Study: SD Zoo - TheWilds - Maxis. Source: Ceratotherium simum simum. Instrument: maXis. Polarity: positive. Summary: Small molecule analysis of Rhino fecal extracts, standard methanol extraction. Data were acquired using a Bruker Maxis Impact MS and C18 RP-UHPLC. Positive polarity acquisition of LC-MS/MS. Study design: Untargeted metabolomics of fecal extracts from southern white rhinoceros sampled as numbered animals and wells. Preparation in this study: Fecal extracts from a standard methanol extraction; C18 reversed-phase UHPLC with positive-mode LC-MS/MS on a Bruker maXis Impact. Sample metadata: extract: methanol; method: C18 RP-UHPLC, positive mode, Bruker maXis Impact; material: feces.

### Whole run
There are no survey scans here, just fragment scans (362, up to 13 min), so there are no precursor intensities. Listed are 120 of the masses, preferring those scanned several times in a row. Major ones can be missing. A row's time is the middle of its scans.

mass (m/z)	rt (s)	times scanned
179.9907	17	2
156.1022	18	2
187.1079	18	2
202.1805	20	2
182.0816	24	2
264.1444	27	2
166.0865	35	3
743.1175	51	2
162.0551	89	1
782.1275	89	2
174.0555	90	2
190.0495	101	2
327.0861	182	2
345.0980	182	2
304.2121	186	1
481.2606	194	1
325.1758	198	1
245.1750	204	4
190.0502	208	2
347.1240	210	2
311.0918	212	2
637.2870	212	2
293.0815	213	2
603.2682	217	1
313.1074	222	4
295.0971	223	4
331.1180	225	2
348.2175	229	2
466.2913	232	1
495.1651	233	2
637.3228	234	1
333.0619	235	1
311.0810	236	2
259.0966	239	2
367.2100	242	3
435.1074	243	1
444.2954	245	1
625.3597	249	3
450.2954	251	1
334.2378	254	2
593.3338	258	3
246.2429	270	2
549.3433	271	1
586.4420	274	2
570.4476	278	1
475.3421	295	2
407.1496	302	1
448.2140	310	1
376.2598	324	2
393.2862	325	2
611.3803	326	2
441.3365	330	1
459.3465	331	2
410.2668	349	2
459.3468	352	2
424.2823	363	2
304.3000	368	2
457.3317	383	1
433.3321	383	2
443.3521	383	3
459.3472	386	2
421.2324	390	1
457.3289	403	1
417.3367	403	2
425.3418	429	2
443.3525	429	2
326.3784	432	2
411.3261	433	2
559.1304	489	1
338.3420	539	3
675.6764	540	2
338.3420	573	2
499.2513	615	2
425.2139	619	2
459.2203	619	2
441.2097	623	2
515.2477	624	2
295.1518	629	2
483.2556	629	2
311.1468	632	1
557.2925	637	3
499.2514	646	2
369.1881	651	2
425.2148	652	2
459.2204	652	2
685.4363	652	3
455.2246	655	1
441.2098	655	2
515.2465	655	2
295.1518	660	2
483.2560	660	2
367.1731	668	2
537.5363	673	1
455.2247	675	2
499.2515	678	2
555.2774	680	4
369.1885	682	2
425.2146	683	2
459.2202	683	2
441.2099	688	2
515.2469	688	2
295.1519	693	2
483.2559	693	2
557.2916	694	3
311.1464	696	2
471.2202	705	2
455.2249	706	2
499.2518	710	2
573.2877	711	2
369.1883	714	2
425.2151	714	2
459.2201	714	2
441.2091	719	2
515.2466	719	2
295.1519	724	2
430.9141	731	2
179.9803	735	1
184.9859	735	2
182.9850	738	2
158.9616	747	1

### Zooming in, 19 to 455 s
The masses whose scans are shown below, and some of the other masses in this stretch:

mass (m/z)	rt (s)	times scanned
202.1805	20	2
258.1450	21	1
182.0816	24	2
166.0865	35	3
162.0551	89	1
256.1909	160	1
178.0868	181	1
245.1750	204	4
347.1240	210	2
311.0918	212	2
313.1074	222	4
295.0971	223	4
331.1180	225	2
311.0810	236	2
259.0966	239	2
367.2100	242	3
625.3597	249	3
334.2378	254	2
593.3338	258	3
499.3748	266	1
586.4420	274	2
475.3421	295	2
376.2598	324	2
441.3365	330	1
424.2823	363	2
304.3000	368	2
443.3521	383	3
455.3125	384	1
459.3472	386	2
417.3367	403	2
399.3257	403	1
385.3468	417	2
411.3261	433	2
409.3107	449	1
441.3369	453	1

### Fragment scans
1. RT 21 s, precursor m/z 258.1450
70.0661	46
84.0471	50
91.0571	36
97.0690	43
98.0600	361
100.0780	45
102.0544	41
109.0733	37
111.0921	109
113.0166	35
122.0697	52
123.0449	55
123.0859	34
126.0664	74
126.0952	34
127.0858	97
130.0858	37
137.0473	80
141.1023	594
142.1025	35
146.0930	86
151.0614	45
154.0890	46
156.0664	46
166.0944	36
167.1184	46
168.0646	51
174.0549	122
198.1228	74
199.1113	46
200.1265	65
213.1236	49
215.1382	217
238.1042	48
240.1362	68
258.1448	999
Formula C11H19N3O4 ([M+H]+), rings plus double bonds: 4. No structure assigned.
Peak formulas, by exact mass:
- 258.1448 = C11H20N3O4+ precursor
- 240.1362 = C11H18N3O3+
- 215.1382 = C10H19N2O3+
- 213.1236 = C10H17N2O3+
- 200.1265 = C10H18NO3+
- 198.1228 = C9H16N3O2+
- 168.0646 = C8H10NO3+
- 167.1184 = C9H15N2O+
- 156.0664 = C7H10NO3+
- 146.0930 = C5H12N3O2+
- 141.1023 = C7H13N2O+
- 130.0858 = C6H12NO2+
- 127.0858 = C6H11N2O+
- 126.0664 = C5H8N3O+
- 111.0921 = C6H11N2+
- 102.0544 = C4H8NO2+
- 98.0600 = C5H8NO+
- 70.0661 = C4H8N+

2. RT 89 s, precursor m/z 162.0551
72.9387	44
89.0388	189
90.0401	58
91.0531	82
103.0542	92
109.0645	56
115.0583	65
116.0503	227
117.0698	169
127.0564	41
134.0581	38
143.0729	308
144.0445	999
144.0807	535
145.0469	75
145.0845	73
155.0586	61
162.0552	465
Likely formula C9H7NO2 ([M+H]+, ion C9H8NO2+). (p = 0.99).
Peak formulas, by exact mass:
- 162.0552 = C9H8NO2+ precursor
- 144.0445 = C9H6NO+
- 116.0503 = C8H6N+
- 103.0542 = C8H7+
- 91.0531 = C7H7+
- 89.0388 = C7H5+
Structure candidates for C9H7NO2 [M+H]+, most likely first:
- 2,8-Quinolinediol, O=c1ccc2cccc(O)c2[nH]1 8%
- quinoline-2,6-diol, Oc1ccc2nc(O)ccc2c1 8%
- 2,4-Quinolinediol, Oc1cc(O)c2ccccc2n1 6%
- 1,5-isoquinolinediol, O=c1[nH]ccc2c(O)cccc12 5%
- 7-hydroxy-1H-quinolin-2-one, O=c1ccc2ccc(O)cc2[nH]1 4%
- none of these 69%

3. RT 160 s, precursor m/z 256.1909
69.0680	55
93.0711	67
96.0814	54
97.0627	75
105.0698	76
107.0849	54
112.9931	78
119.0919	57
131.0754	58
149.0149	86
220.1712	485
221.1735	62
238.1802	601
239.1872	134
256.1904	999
Level 3: related to the [M+H]+ ion of delta-Undecalactone, CCCCCCC1CCCC(=O)O1, with +C3H5NO (+71.0371 Da). That gives C14H25NO3 ([M+H]+). The link is tentative.
Peak formulas, by exact mass:
- 256.1904 = C14H26NO3+ precursor
- 238.1802 = C14H24NO2+
- 220.1712 = C14H22NO+
- 107.0849 = C8H11+
- 93.0711 = C7H9+

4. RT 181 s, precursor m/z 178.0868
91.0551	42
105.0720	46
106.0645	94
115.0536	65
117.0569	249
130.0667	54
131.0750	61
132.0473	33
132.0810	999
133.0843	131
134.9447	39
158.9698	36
Likely formula C10H11NO2 ([M+H]+, ion C10H12NO2+). (p = 1.00).
Peak formulas, by exact mass:
- 132.0810 = C9H10N+
- 130.0667 = C9H8N+
- 115.0536 = C9H7+
- 106.0645 = C7H8N+
- 91.0551 = C7H7+
Structure candidates for C10H11NO2 [M+H]+, most likely first:
- 1,2,3,4-tetrahydroquinoline-2-carboxylic acid, O=C(O)C1CCc2ccccc2N1 44%
- 1,2,3,4-tetrahydroquinolin-2-yl formate, O=COC1CCc2ccccc2N1 4%
- none of these 52%

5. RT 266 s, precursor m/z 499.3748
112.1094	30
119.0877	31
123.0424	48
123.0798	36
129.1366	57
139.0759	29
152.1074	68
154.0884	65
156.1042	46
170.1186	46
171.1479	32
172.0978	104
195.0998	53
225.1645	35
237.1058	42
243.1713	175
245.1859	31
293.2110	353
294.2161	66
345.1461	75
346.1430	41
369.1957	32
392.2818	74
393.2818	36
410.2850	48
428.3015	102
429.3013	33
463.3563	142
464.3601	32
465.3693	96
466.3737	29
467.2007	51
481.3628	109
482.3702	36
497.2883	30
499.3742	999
Ion formula C27H51N2O6+; adduct and structure open. (p = 0.95).
Peak formulas, by exact mass:
- 499.3742 = C27H51N2O6+ precursor
- 481.3628 = C27H49N2O5+
- 463.3563 = C27H47N2O4+
- 428.3015 = C23H42NO6+
- 293.2110 = C18H29O3+
- 245.1859 = C12H25N2O3+
- 243.1713 = C12H23N2O3+
- 225.1645 = C17H21+
- 195.0998 = C6H15N2O5+
- 172.0978 = C8H14NO3+
- 171.1479 = C9H19N2O+
- 170.1186 = C9H16NO2+
- 152.1074 = C9H14NO+
- 139.0759 = C8H11O2+
- 123.0798 = C8H11O+

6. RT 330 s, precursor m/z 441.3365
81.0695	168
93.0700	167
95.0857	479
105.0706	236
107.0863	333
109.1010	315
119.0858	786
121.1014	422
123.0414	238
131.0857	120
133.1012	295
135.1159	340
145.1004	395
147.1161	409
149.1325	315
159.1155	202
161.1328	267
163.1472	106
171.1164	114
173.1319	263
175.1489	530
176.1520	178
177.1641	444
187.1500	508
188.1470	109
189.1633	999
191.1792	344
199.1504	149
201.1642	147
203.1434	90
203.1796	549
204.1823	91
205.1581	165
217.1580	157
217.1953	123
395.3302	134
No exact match. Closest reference: Platanic acid, CC(=O)C1CCC2(C(=O)O)CCC3(C)C(CCC4C5(C)CCC(O)C(C)(C)C5CCC43C)C12 ([M+H]+ 459.3469), shifted by -18.0106 (-H2O). Ion formula C29H45O3+. The link is tentative.
Peak formulas, by exact mass:
- 395.3302 = C28H43O+
- 217.1953 = C16H25+
- 205.1581 = C14H21O+
- 203.1796 = C15H23+
- 201.1642 = C15H21+
- 191.1792 = C14H23+
- 189.1633 = C14H21+
- 187.1500 = C14H19+
- 177.1641 = C13H21+
- 175.1489 = C13H19+
- 173.1319 = C13H17+
- 171.1164 = C13H15+
- 163.1472 = C12H19+
- 161.1328 = C12H17+
- 159.1155 = C12H15+
- 149.1325 = C11H17+
- 147.1161 = C11H15+
- 145.1004 = C11H13+
- 135.1159 = C10H15+
- 133.1012 = C10H13+
- 131.0857 = C10H11+
- 121.1014 = C9H13+
- 119.0858 = C9H11+
- 109.1010 = C8H13+
- 107.0863 = C8H11+
- 105.0706 = C8H9+
- 95.0857 = C7H11+
- 93.0700 = C7H9+
- 81.0695 = C6H9+

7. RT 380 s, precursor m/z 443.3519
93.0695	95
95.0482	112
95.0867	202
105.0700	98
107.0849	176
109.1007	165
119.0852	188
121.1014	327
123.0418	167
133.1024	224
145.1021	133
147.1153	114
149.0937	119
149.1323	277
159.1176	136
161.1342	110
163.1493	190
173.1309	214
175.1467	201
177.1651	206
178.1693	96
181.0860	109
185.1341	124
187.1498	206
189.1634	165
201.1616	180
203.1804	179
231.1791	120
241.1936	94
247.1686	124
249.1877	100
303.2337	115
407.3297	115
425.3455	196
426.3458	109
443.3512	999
Level 3: related to the [M+H]+ ion of Soyaspongenol C, CC1(C)C=CC2(C)CCC3(C)C(=CCC4C5(C)CCC(O)C(C)(CO)C5CCC43C)C2C1, with +O -CH2 (+1.9793 Da). So [M+H]+ of C29H46O3. The scaffold is a hypothesis.
Peak formulas, by exact mass:
- 443.3512 = C29H47O3+ precursor
- 425.3455 = C29H45O2+
- 249.1877 = C16H25O2+
- 241.1936 = C18H25+
- 203.1804 = C15H23+
- 189.1634 = C14H21+
- 187.1498 = C14H19+
- 177.1651 = C13H21+
- 175.1467 = C13H19+
- 163.1493 = C12H19+
- 161.1342 = C12H17+
- 159.1176 = C12H15+
- 149.1323 = C11H17+
- 145.1021 = C11H13+
- 133.1024 = C10H13+
- 121.1014 = C9H13+
- 119.0852 = C9H11+
- 109.1007 = C8H13+
- 107.0849 = C8H11+
- 105.0700 = C8H9+
- 95.0867 = C7H11+
- 95.0482 = C6H7O+
- 93.0695 = C7H9+

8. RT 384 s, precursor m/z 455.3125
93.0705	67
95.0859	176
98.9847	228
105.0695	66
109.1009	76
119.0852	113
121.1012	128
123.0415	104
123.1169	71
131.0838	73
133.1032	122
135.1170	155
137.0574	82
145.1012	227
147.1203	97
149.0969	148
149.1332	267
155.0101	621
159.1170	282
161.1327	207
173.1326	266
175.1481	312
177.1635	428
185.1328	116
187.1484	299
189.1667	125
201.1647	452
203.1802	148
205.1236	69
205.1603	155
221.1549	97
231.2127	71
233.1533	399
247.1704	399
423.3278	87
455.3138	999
Ion formula C27H44NaO4+; adduct and structure open. This ion alone may not settle the call. (p = 0.95).
Peak formulas, by exact mass:
- 455.3138 = C27H44NaO4+ precursor
- 247.1704 = C16H23O2+
- 231.2127 = C17H27+
- 221.1549 = C14H21O2+
- 205.1603 = C14H21O+
- 205.1236 = C13H17O2+
- 203.1802 = C15H23+
- 201.1647 = C15H21+
- 187.1484 = C14H19+
- 185.1328 = C14H17+
- 177.1635 = C13H21+
- 175.1481 = C13H19+
- 173.1326 = C13H17+
- 161.1327 = C12H17+
- 159.1170 = C12H15+
- 149.1332 = C11H17+
- 149.0969 = C10H13O+
- 145.1012 = C11H13+
- 137.0574 = C6H10NaO2+
- 135.1170 = C10H15+
- 123.1169 = C9H15+
- 121.1012 = C9H13+
- 119.0852 = C9H11+
- 109.1009 = C8H13+
- 105.0695 = C8H9+
- 95.0859 = C7H11+
- 93.0705 = C7H9+

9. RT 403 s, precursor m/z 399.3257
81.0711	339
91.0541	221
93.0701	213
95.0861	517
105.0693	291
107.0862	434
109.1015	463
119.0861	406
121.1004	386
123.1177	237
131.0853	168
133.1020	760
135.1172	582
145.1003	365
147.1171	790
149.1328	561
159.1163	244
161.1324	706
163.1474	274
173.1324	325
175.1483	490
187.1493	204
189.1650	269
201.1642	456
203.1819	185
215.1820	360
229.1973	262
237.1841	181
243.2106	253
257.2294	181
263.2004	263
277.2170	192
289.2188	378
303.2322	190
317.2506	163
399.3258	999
Ion formula C27H43O2+; adduct and structure open. (p = 1.00). Class: Steroids and steroid derivatives.
Peak formulas, by exact mass:
- 399.3258 = C27H43O2+ precursor
- 317.2506 = C21H33O2+
- 303.2322 = C20H31O2+
- 289.2188 = C19H29O2+
- 277.2170 = C18H29O2+
- 263.2004 = C17H27O2+
- 257.2294 = C19H29+
- 243.2106 = C18H27+
- 237.1841 = C15H25O2+
- 229.1973 = C17H25+
- 215.1820 = C16H23+
- 201.1642 = C15H21+
- 189.1650 = C14H21+
- 187.1493 = C14H19+
- 175.1483 = C13H19+
- 173.1324 = C13H17+
- 163.1474 = C12H19+
- 161.1324 = C12H17+
- 159.1163 = C12H15+
- 149.1328 = C11H17+
- 147.1171 = C11H15+
- 145.1003 = C11H13+
- 135.1172 = C10H15+
- 133.1020 = C10H13+
- 131.0853 = C10H11+
- 123.1177 = C9H15+
- 121.1004 = C9H13+
- 119.0861 = C9H11+
- 109.1015 = C8H13+
- 107.0862 = C8H11+
- 105.0693 = C8H9+
- 95.0861 = C7H11+
- 93.0701 = C7H9+
- 91.0541 = C7H7+
- 81.0711 = C6H9+

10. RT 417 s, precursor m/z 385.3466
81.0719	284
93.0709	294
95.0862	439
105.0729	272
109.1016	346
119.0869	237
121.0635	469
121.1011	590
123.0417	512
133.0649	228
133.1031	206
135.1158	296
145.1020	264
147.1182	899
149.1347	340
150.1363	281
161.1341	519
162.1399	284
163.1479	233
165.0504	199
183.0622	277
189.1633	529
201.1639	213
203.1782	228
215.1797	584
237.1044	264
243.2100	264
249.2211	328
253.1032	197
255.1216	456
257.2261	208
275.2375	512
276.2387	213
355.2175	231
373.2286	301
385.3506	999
Ion formula C27H45O+; adduct and structure open. (p = 0.94). Class: Steroids and steroid derivatives.
Peak formulas, by exact mass:
- 385.3506 = C27H45O+ precursor
- 275.2375 = C19H31O+
- 257.2261 = C19H29+
- 249.2211 = C17H29O+
- 243.2100 = C18H27+
- 215.1797 = C16H23+
- 203.1782 = C15H23+
- 201.1639 = C15H21+
- 189.1633 = C14H21+
- 163.1479 = C12H19+
- 161.1341 = C12H17+
- 147.1182 = C11H15+
- 145.1020 = C11H13+
- 135.1158 = C10H15+
- 133.1031 = C10H13+
- 133.0649 = C9H9O+
- 121.1011 = C9H13+
- 121.0635 = C8H9O+
- 119.0869 = C9H11+
- 109.1016 = C8H13+
- 95.0862 = C7H11+
- 93.0709 = C7H9+

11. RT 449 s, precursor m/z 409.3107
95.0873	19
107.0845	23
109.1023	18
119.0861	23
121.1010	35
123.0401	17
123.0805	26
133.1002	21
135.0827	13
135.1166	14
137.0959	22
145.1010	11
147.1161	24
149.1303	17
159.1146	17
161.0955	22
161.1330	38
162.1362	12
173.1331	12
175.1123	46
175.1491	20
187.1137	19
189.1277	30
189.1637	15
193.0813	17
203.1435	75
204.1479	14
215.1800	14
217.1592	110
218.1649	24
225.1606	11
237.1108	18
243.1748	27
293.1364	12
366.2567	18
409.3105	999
Likely formula C28H40O2 ([M+H]+, ion C28H41O2+). (p = 0.92).
Peak formulas, by exact mass:
- 409.3105 = C28H41O2+ precursor
- 243.1748 = C17H23O+
- 217.1592 = C15H21O+
- 215.1800 = C16H23+
- 203.1435 = C14H19O+
- 189.1637 = C14H21+
- 189.1277 = C13H17O+
- 187.1137 = C13H15O+
- 175.1491 = C13H19+
- 175.1123 = C12H15O+
- 173.1331 = C13H17+
- 161.1330 = C12H17+
- 161.0955 = C11H13O+
- 147.1161 = C11H15+
- 145.1010 = C11H13+
- 137.0959 = C9H13O+
- 135.1166 = C10H15+
- 133.1002 = C10H13+
- 123.0805 = C8H11O+
- 121.1010 = C9H13+
- 119.0861 = C9H11+
- 109.1023 = C8H13+
- 107.0845 = C8H11+
- 95.0873 = C7H11+
Structure candidates for C28H40O2 [M+H]+, most likely first:
- CC1CC(=O)CC2(C)C1CCC1(C)C2CC=C2C3=C(CCC(C)(C)C3=O)CCC21C 25%
- CC1(C)CC(=O)C2=C(C1)C1=CCC3C(C)(CCC4C(C)(C)C(=O)CCC43C)C1CC2 13%
- none of these 62%

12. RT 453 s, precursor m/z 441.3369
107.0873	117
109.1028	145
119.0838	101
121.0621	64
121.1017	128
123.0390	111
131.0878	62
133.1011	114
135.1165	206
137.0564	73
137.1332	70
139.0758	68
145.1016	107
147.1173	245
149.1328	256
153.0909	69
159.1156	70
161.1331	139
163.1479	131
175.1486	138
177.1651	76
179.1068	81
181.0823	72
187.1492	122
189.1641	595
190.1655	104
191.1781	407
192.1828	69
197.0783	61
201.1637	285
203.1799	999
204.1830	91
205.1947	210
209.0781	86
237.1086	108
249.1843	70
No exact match. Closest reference: Oleanolic acid, CC1(C)CCC2(C(=O)O)CCC3(C)C(=CCC4C5(C)CCC(O)C(C)(C)C5CCC43C)C2C1 ([M+H-H2O]+ 439.3571), shifted by +1.9793 (+O -CH2). That gives C29H45O3+. The scaffold is a hypothesis.
Peak formulas, by exact mass:
- 249.1843 = C16H25O2+
- 205.1947 = C15H25+
- 203.1799 = C15H23+
- 201.1637 = C15H21+
- 191.1781 = C14H23+
- 189.1641 = C14H21+
- 187.1492 = C14H19+
- 177.1651 = C13H21+
- 175.1486 = C13H19+
- 163.1479 = C12H19+
- 161.1331 = C12H17+
- 159.1156 = C12H15+
- 153.0909 = C9H13O2+
- 149.1328 = C11H17+
- 147.1173 = C11H15+
- 137.1332 = C10H17+
- 135.1165 = C10H15+
- 133.1011 = C10H13+
- 121.1017 = C9H13+
- 109.1028 = C8H13+
- 107.0873 = C8H11+

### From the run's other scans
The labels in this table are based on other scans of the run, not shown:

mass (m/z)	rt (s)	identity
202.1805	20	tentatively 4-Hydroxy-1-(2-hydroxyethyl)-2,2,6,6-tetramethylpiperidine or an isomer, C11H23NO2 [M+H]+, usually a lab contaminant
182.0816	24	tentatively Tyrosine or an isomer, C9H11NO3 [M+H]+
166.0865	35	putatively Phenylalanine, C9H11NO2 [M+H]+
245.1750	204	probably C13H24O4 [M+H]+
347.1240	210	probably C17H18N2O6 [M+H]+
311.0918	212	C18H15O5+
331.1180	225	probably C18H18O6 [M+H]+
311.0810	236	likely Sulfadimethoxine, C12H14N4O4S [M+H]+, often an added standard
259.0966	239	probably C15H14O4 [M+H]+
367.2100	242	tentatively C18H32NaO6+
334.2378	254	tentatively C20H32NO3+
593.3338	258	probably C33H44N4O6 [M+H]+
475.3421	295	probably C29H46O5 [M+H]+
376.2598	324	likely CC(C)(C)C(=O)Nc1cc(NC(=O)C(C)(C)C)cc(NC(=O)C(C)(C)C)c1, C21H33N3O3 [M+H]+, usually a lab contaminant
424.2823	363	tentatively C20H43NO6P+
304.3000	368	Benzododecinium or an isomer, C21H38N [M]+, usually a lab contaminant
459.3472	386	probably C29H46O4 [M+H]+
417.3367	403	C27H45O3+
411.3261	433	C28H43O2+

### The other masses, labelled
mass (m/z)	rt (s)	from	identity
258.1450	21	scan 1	probably C11H19N3O4 [M+H]+
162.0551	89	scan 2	probably C9H7NO2 [M+H]+
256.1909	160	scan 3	probably C14H25NO3 [M+H]+
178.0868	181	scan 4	probably C10H11NO2 [M+H]+
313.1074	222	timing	probably [M+H-H2O]+ of the molecule that gives 331.1180 (C18H18O6)
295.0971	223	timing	probably [M+H-2H2O]+ of the molecule that gives 331.1180 (C18H18O6)
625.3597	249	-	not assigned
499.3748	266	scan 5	C27H51N2O6+
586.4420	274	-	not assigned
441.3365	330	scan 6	C29H45O3+
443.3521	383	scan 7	probably C29H46O3 [M+H]+
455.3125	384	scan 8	probably C27H44NaO4+
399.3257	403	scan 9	C27H43O2+
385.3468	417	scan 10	C27H45O+
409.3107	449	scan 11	probably C28H40O2 [M+H]+
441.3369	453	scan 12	C29H45O3+

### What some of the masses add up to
- At 225 s, 3 masses probably come from one molecule, C18H18O6: 331.1180 [M+H]+, 313.1074 [M+H-H2O]+ and 295.0971 [M+H-2H2O]+.